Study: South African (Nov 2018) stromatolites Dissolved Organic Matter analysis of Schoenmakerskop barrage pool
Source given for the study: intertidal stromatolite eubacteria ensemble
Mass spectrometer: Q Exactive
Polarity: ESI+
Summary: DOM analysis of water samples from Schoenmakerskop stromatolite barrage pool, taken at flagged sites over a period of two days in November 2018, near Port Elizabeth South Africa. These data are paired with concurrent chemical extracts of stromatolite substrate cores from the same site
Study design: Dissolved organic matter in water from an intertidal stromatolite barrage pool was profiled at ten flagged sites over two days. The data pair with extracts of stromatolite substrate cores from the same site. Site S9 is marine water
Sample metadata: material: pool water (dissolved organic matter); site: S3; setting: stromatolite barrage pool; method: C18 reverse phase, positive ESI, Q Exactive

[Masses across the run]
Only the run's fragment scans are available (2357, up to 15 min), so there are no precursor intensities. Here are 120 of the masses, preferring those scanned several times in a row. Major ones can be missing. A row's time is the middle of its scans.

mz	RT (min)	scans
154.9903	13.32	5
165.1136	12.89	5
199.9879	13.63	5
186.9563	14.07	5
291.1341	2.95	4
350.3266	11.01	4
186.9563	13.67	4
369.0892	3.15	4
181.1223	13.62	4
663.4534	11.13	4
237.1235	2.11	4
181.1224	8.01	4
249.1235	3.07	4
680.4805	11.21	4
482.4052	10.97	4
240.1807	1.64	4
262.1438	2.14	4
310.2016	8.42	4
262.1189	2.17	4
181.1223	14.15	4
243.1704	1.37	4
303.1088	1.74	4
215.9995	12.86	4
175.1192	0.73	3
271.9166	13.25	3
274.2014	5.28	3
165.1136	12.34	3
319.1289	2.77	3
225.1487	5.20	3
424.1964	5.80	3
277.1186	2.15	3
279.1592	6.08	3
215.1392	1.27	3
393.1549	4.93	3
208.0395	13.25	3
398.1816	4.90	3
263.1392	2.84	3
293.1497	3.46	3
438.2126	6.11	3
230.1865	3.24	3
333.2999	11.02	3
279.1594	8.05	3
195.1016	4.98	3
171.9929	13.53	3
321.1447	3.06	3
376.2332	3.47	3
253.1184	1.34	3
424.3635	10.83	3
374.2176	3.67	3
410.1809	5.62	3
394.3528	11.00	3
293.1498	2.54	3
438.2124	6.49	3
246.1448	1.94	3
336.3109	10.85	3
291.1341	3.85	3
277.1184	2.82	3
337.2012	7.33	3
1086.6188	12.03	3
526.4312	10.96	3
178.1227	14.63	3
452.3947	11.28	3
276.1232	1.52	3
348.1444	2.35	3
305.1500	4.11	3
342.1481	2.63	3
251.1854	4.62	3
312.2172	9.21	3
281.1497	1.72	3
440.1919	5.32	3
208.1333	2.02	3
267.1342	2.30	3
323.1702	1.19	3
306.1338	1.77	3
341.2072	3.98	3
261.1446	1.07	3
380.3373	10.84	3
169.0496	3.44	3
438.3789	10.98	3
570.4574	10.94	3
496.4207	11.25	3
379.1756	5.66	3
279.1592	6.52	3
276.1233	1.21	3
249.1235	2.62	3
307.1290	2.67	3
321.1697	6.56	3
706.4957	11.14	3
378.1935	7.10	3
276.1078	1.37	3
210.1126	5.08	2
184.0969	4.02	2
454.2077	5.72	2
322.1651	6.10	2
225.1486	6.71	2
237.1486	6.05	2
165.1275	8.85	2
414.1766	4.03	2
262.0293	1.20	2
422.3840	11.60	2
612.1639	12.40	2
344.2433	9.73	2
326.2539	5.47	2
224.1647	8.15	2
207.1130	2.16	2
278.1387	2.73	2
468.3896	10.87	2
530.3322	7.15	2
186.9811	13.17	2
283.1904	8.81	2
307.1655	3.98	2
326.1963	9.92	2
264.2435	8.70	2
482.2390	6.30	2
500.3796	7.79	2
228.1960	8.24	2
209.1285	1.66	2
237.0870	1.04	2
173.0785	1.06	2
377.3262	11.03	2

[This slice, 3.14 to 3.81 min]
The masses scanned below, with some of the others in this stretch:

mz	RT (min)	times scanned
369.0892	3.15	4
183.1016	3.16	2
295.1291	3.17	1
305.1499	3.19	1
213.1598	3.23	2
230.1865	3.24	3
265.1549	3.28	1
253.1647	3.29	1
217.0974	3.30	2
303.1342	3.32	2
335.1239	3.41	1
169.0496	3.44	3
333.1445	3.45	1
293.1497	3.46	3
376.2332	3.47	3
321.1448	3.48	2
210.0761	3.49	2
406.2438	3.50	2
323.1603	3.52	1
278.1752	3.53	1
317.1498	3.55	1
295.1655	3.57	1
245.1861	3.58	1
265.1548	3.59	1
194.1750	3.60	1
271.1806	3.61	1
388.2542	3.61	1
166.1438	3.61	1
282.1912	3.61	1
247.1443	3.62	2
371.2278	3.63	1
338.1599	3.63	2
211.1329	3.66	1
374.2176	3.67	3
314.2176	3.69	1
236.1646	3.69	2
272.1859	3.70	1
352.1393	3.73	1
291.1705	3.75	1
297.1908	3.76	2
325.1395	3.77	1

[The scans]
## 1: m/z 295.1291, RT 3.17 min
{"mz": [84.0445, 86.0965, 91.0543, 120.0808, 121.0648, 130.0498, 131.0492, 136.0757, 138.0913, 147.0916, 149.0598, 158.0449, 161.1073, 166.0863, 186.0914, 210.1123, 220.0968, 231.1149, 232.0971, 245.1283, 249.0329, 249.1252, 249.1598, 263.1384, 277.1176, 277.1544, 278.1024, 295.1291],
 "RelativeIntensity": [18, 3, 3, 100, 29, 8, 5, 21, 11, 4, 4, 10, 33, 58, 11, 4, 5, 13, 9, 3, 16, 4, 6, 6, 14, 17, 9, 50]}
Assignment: Best structure, with high confidence: Glutamylphenylalanine, NC(CCC(=O)NC(Cc1ccccc1)C(=O)O)C(=O)O (C14H18N2O5, [M+H]+). (p = 0.95).
Annotated peaks:
  84.0445 C4H6NO+
  120.0808 C8H10N+ phenylalanine immonium
  121.0648 C8H9O+ (C6H10N2O4 lost)
  130.0498 C5H8NO3+ (piece *C(=O)CCC(N)C(=O)O)
  131.0492 C9H7O+ (C5H12N2O4 lost)
  136.0757 C8H10NO+ (C6H9NO4 lost)
  138.0913 C8H12NO+ (C6H7NO4 lost)
  147.0916 C9H11N2+ (C5H8O5 lost)
  158.0449 C6H8NO4+ (C8H11NO lost)
  161.1073 C10H13N2+ (C4H6O5 lost)
  166.0863 C9H12NO2+ (piece *NC(Cc1ccccc1)C(=O)O)
  186.0914 C12H12NO+ (C2H7NO4 lost)
  210.1123 C11H16NO3+ (C3H3NO2 lost)
  220.0968 C12H14NO3+ (piece *CCC(=O)NC(Cc1ccccc1)C(=O)O)
  232.0971 C13H14NO3+ (CH5NO2 lost)
  277.1176 C14H17N2O4+ (H2O lost)
  278.1024 C14H16NO5+ (NH3 lost)
  295.1291 C14H19N2O5+ (precursor)
Ranked candidates for C14H18N2O5 [M+H]+:
  0.95 Glutamylphenylalanine, NC(CCC(=O)NC(Cc1ccccc1)C(=O)O)C(=O)O
  0.05 none of these

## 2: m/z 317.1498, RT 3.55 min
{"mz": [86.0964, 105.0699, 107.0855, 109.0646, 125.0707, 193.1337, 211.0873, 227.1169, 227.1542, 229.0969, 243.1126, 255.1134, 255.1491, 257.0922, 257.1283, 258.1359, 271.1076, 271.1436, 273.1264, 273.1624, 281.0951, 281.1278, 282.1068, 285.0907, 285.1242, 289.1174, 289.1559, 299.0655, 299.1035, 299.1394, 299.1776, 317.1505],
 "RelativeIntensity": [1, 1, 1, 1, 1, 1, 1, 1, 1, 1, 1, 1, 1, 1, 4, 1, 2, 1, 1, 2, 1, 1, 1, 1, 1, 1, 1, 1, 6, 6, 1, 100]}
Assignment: The ion is C17H21N2O4+. This scan alone may not settle the call. (p = 0.91).
Annotated peaks:
  86.0964 C5H12N+
  105.0699 C8H9+
  107.0855 C8H11+
  109.0646 C7H9O+
  125.0707 C6H9N2O+ (C11H12O3 lost)
  193.1337 C11H17N2O+ (C6H4O3 lost)
  211.0873 C13H11N2O+ (C4H10O3 lost)
  227.1169 C14H15N2O+ (C3H6O3 lost)
  227.1542 C15H19N2+ (C2H2O4 lost)
  229.0969 C13H13N2O2+ (C4H8O2 lost)
  243.1126 C14H15N2O2+ (C3H6O2 lost)
  255.1134 C15H15N2O2+ (C2H6O2 lost)
  255.1491 C16H19N2O+ (CH2O3 lost)
  257.0922 C14H13N2O3+ (C3H8O lost)
  257.1283 C15H17N2O2+ (C2H4O2 lost)
  258.1359 C15H18N2O2+•
  271.1076 C15H15N2O3+ (C2H6O lost)
  271.1436 C16H19N2O2+ (CH2O2 lost)
  281.1278 C17H17N2O2+ (2 H2O lost)
  285.1242 C16H17N2O3+ (CH4O lost)
  289.1174 C15H17N2O4+ (C2H4 lost)
  299.1394 C17H19N2O3+ (H2O lost)
  317.1505 C17H21N2O4+ (precursor)

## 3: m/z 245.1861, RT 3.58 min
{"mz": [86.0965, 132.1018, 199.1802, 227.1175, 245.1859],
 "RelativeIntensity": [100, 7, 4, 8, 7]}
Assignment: Likely formula C12H24N2O3 ([M+H]+, ion C12H25N2O3+). This scan alone may not settle the call. (p = 0.92).
Annotated peaks:
  86.0965 C5H12N+ (C7H13NO3 lost)
  132.1018 C6H14NO2+ (C6H11NO lost)
  199.1802 C11H23N2O+ (CH2O2 lost)
  245.1859 C12H25N2O3+ (precursor)
Ranked candidates for C12H24N2O3 [M+H]+:
  0.20 Leucylleucine, CC(C)CC(N)C(=O)NC(CC(C)C)C(=O)O
  0.09 H-Leu-Ile-OH, CCC(C)C(NC(=O)C(N)CC(C)C)C(=O)O
  0.71 none of these

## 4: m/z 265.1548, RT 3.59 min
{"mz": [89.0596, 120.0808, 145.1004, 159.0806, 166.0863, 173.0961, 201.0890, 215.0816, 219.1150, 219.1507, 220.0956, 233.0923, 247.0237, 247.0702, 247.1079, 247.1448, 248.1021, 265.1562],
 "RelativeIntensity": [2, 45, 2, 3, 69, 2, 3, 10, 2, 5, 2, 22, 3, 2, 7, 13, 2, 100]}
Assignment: Precursor loses H2O to 247.1448. By mass alone: 166.0863 C9H12NO2+, 120.0808 C8H10N+. Often a marker: 120.0808 (phenylalanine immonium); isomers are possible.

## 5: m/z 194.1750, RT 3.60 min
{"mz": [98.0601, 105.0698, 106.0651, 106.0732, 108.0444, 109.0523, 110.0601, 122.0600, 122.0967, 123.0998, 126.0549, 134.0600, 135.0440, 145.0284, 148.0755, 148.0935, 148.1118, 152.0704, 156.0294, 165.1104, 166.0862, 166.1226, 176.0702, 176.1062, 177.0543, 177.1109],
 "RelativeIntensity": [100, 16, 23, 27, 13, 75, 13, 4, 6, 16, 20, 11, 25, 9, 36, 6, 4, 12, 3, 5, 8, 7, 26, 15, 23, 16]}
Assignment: Not annotated.

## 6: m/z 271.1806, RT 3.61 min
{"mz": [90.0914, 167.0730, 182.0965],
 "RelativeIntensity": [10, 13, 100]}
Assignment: Likely Doxylamine, CN(C)CCOC(C)(c1ccccc1)c1ccccn1 (C17H22N2O, [M+H]+). (p = 0.87).
Annotated peaks:
  90.0914 C4H12NO+ (piece *OCCN(C)C)
  167.0730 C12H9N+•
  182.0965 C13H12N+ (piece *C(C)(c1ccccc1)c1ccccn1)
Ranked candidates for C17H22N2O [M+H]+:
  0.87 Doxylamine, CN(C)CCOC(C)(c1ccccc1)c1ccccn1
  0.13 none of these

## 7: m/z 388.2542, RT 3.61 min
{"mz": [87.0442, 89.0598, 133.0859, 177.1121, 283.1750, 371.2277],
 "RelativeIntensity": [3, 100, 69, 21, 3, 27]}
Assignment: Best structure, with high confidence: Octaethylene glycol, OCCOCCOCCOCCOCCOCCOCCOCCO (C16H34O9, [M+NH4]+). (p = 0.91).
Annotated peaks:
  89.0598 C4H9O2+ (piece *CCOCCO)
  177.1121 C8H17O4+ (piece *CCOCCOCCOCCO)
  371.2277 C16H35O9+ (NH3 lost)
Ranked candidates for C16H34O9 [M+NH4]+:
  0.91 Octaethylene glycol, OCCOCCOCCOCCOCCOCCOCCOCCO
  0.09 none of these

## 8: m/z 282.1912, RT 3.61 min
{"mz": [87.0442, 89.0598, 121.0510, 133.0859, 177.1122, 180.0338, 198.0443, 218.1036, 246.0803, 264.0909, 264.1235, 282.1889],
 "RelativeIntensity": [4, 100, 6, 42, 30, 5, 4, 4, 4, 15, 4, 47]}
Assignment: Tentative composition C12H28NO6+. This scan alone may not settle the call. (p = 0.85).
Annotated peaks:
  89.0598 C4H9O2+ (C8H19NO4 lost)
  177.1122 C8H17O4+ (C4H11NO2 lost)
  282.1889 C12H28NO6+ (precursor)

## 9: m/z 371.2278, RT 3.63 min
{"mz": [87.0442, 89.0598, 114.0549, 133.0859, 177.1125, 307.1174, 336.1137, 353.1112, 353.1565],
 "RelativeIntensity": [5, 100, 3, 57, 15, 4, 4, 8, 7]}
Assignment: Elutes with scan 7, and together they fit one molecule, C16H34O9, as [M+NH4]+ there and [M+H]+ here. Tentatively Octaethylene glycol, OCCOCCOCCOCCOCCOCCOCCOCCO (C16H34O9, [M+H]+). (p = 0.63).
Annotated peaks:
  87.0442 C4H7O2+
  89.0598 C4H9O2+
  177.1125 C8H17O4+ (C8H18O5 lost)
Ranked candidates for C16H34O9 [M+H]+:
  0.63 Octaethylene glycol, OCCOCCOCCOCCOCCOCCOCCOCCO
  0.37 none of these

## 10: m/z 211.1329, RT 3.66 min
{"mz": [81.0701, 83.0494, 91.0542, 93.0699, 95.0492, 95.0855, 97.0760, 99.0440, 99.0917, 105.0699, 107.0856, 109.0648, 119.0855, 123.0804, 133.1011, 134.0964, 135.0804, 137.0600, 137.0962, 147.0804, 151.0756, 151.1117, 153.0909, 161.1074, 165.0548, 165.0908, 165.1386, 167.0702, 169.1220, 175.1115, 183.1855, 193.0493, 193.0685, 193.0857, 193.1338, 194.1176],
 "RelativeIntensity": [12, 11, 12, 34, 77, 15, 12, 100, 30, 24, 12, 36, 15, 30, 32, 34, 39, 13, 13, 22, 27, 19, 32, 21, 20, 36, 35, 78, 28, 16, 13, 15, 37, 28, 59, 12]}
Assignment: Likely formula C12H18O3 ([M+H]+, ion C12H19O3+). (p = 0.85).
Annotated peaks:
  81.0701 C6H9+ (C6H10O3 lost)
  83.0494 C5H7O+ (C7H12O2 lost)
  91.0542 C7H7+ (C5H12O3 lost)
  93.0699 C7H9+ (C5H10O3 lost)
  95.0492 C6H7O+ (C6H12O2 lost)
  95.0855 C7H11+ (C5H8O3 lost)
  99.0440 C5H7O2+ (C7H12O lost)
  105.0699 C8H9+ (C4H10O3 lost)
  107.0856 C8H11+ (C4H8O3 lost)
  109.0648 C7H9O+ (C5H10O2 lost)
  119.0855 C9H11+ (C3H8O3 lost)
  123.0804 C8H11O+ (C4H8O2 lost)
  135.0804 C9H11O+ (C3H8O2 lost)
  137.0600 C8H9O2+ (C4H10O lost)
  137.0962 C9H13O+ (C3H6O2 lost)
  147.0804 C10H11O+
  151.0756 C9H11O2+ (C3H8O lost)
  151.1117 C10H15O+ (C2H4O2 lost)
  153.0909 C9H13O2+ (C3H6O lost)
  165.0908 C10H13O2+ (C2H6O lost)
  167.0702 C9H11O3+ (C3H8 lost)
  169.1220 C10H17O2+ (C2H2O lost)
  175.1115 C12H15O+ (2 H2O lost)
Ranked candidates for C12H18O3 [M+H]+:
  0.16 Jasmonic acid, CCC=CCC1C(=O)CCC1CC(=O)O
  0.05 [(2E,5Z,7E)-9-hydroxy-7-methylnona-2,5,7-trienyl] acetate, CC(=O)OCC=CCC=CC(C)=CCO
  0.04 (3,7-dimethyl-8-oxoocta-2,5-dienyl) acetate, CC(=O)OCC=C(C)CC=CC(C)C=O
  0.75 none of these

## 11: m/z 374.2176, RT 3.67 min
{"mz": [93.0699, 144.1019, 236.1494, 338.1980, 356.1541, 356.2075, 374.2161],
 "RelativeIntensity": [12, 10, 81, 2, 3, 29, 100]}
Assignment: A weak lead: LDGTS 8:2;O, C18H31NO7, [M+H]+. (p = 0.54).
Annotated peaks:
  93.0699 C7H9+
  144.1019 C7H14NO2+
  236.1494 C10H22NO5+ (C8H10O2 lost)
  356.2075 C18H30NO6+ (H2O lost)
  374.2161 C18H32NO7+ (precursor)

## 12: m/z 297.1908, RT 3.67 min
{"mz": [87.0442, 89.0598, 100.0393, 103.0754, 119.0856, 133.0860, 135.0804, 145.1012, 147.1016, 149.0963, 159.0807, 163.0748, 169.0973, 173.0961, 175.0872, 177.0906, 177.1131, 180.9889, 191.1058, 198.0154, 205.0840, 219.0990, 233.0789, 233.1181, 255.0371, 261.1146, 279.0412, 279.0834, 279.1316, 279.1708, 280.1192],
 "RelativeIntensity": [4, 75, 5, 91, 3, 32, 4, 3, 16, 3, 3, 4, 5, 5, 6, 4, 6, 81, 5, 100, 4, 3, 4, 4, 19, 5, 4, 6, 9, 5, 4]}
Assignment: By mass alone: 147.1016 C7H15O3+, 103.0754 C5H11O2+, 89.0598 C4H9O2+. Often a marker: 89.0598 (polyethylene glycol unit); isomers are possible.

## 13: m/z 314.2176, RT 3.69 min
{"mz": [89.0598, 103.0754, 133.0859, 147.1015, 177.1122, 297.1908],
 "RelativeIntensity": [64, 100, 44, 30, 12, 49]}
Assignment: Likely hexaethylene glycol monomethyl ether, COCCOCCOCCOCCOCCOCCO (C13H28O7, [M+NH4]+). (p = 0.80). Class: Organooxygen compounds.
Annotated peaks:
  89.0598 C4H9O2+
  103.0754 C5H11O2+ (piece *CCOCCOC)
  147.1015 C7H15O3+ (piece *CCOCCOCCOC)
  297.1908 C13H29O7+ (NH3 lost)
Ranked candidates for C13H28O7 [M+NH4]+:
  0.80 hexaethylene glycol monomethyl ether, COCCOCCOCCOCCOCCOCCO
  0.20 none of these

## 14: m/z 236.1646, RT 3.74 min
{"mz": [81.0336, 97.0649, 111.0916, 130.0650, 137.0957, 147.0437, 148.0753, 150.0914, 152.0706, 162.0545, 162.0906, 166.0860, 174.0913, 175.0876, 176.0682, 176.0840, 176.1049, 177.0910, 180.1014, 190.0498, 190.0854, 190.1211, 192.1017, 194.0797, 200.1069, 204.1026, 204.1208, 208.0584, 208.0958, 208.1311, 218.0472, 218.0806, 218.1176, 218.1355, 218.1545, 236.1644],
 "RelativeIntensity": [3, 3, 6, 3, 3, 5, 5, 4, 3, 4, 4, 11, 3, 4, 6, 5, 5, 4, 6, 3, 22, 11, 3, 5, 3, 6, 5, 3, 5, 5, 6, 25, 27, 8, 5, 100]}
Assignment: Tentative composition C14H22NO2+.

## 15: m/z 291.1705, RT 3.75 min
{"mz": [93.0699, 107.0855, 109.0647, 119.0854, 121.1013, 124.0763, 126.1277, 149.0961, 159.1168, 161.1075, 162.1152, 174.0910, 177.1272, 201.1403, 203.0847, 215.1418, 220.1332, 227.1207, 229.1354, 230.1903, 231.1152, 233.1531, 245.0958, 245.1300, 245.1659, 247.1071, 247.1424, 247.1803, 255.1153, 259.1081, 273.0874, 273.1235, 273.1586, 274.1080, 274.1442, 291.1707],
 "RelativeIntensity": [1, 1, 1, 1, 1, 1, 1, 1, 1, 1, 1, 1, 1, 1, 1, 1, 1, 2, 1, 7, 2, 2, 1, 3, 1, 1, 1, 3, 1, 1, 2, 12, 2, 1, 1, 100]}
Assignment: The ion is C16H23N2O3+. This ion alone may not settle the call.

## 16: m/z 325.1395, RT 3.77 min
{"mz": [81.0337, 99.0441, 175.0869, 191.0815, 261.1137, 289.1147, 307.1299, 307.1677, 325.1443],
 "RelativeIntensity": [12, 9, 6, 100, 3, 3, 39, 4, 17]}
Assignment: [M+H]+ of C15H20N2O6; probably Quinoxalinedione + 2Methyl +, Cc1cc2[nH]c(=O)c(=O)n(CC(O)C(O)C(O)CO)c2cc1C or a near isomer. (p = 0.75).
Annotated peaks:
  81.0337 C5H5O+
  99.0441 C5H7O2+
  175.0869 C10H11N2O+ (C5H10O5 lost)
  191.0815 C10H11N2O2+ (C5H10O4 lost)
Ranked candidates for C15H20N2O6 [M+H]+:
  0.26 Quinoxalinedione + 2Methyl +, Cc1cc2[nH]c(=O)c(=O)n(CC(O)C(O)C(O)CO)c2cc1C
  0.74 none of these

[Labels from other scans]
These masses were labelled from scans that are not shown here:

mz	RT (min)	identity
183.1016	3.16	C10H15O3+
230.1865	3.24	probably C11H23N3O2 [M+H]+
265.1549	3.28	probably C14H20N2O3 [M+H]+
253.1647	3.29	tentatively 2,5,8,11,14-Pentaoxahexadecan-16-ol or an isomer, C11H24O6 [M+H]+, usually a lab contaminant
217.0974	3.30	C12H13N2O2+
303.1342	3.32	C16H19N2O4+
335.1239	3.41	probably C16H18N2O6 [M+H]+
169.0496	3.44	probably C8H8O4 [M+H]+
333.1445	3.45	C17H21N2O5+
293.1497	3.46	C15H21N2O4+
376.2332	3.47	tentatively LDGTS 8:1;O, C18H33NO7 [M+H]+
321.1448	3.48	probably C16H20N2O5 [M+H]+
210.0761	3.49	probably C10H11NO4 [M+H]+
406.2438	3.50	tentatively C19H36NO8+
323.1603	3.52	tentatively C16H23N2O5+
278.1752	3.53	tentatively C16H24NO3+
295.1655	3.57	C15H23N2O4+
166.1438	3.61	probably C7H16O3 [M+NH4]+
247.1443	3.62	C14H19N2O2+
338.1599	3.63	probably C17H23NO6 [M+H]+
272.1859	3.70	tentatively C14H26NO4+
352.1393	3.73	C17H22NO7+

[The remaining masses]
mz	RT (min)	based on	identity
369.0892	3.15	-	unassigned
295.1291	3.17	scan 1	Glutamylphenylalanine, C14H18N2O5 [M+H]+
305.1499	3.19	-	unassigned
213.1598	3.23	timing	probably [M+H-NH3]+ of the molecule that gives 230.1865 (C11H23N3O2)
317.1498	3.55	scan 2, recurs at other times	probably C17H21N2O4+ (perhaps background, or a peak's tail)
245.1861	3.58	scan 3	probably C12H24N2O3 [M+H]+
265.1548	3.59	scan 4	unassigned
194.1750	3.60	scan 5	unassigned
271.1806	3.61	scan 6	likely Doxylamine, C17H22N2O [M+H]+
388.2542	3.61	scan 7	Octaethylene glycol, C16H34O9 [M+NH4]+, usually a lab contaminant
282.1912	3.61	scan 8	tentatively C12H28NO6+
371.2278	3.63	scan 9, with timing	probably [M+H]+ of the molecule that gives 388.2542 (Octaethylene glycol), usually a lab contaminant
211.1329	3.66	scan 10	probably C12H18O3 [M+H]+
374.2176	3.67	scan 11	tentatively LDGTS 8:2;O, C18H31NO7 [M+H]+
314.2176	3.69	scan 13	likely hexaethylene glycol monomethyl ether, C13H28O7 [M+NH4]+, usually a lab contaminant
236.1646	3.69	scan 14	tentatively C14H22NO2+
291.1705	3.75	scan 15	probably C16H23N2O3+
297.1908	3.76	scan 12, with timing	probably [M+H]+ of the molecule that gives 314.2176 (likely hexaethylene glycol monomethyl ether), usually a lab contaminant
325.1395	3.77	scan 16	likely Quinoxalinedione + 2Methyl + or an isomer, C15H20N2O6 [M+H]+

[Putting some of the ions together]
- At 3.24 min, 2 masses probably come from one molecule, C11H23N3O2: 230.1865 [M+H]+ and 213.1598 [M+H-NH3]+.
- At 3.61 min, 2 masses probably come from one molecule, Octaethylene glycol (C16H34O9), usually a lab contaminant: 388.2542 [M+NH4]+ and 371.2278 [M+H]+.
- At 3.69 min, 2 masses probably come from one molecule, likely hexaethylene glycol monomethyl ether (C13H28O7), usually a lab contaminant: 314.2176 [M+NH4]+ and 297.1908 [M+H]+.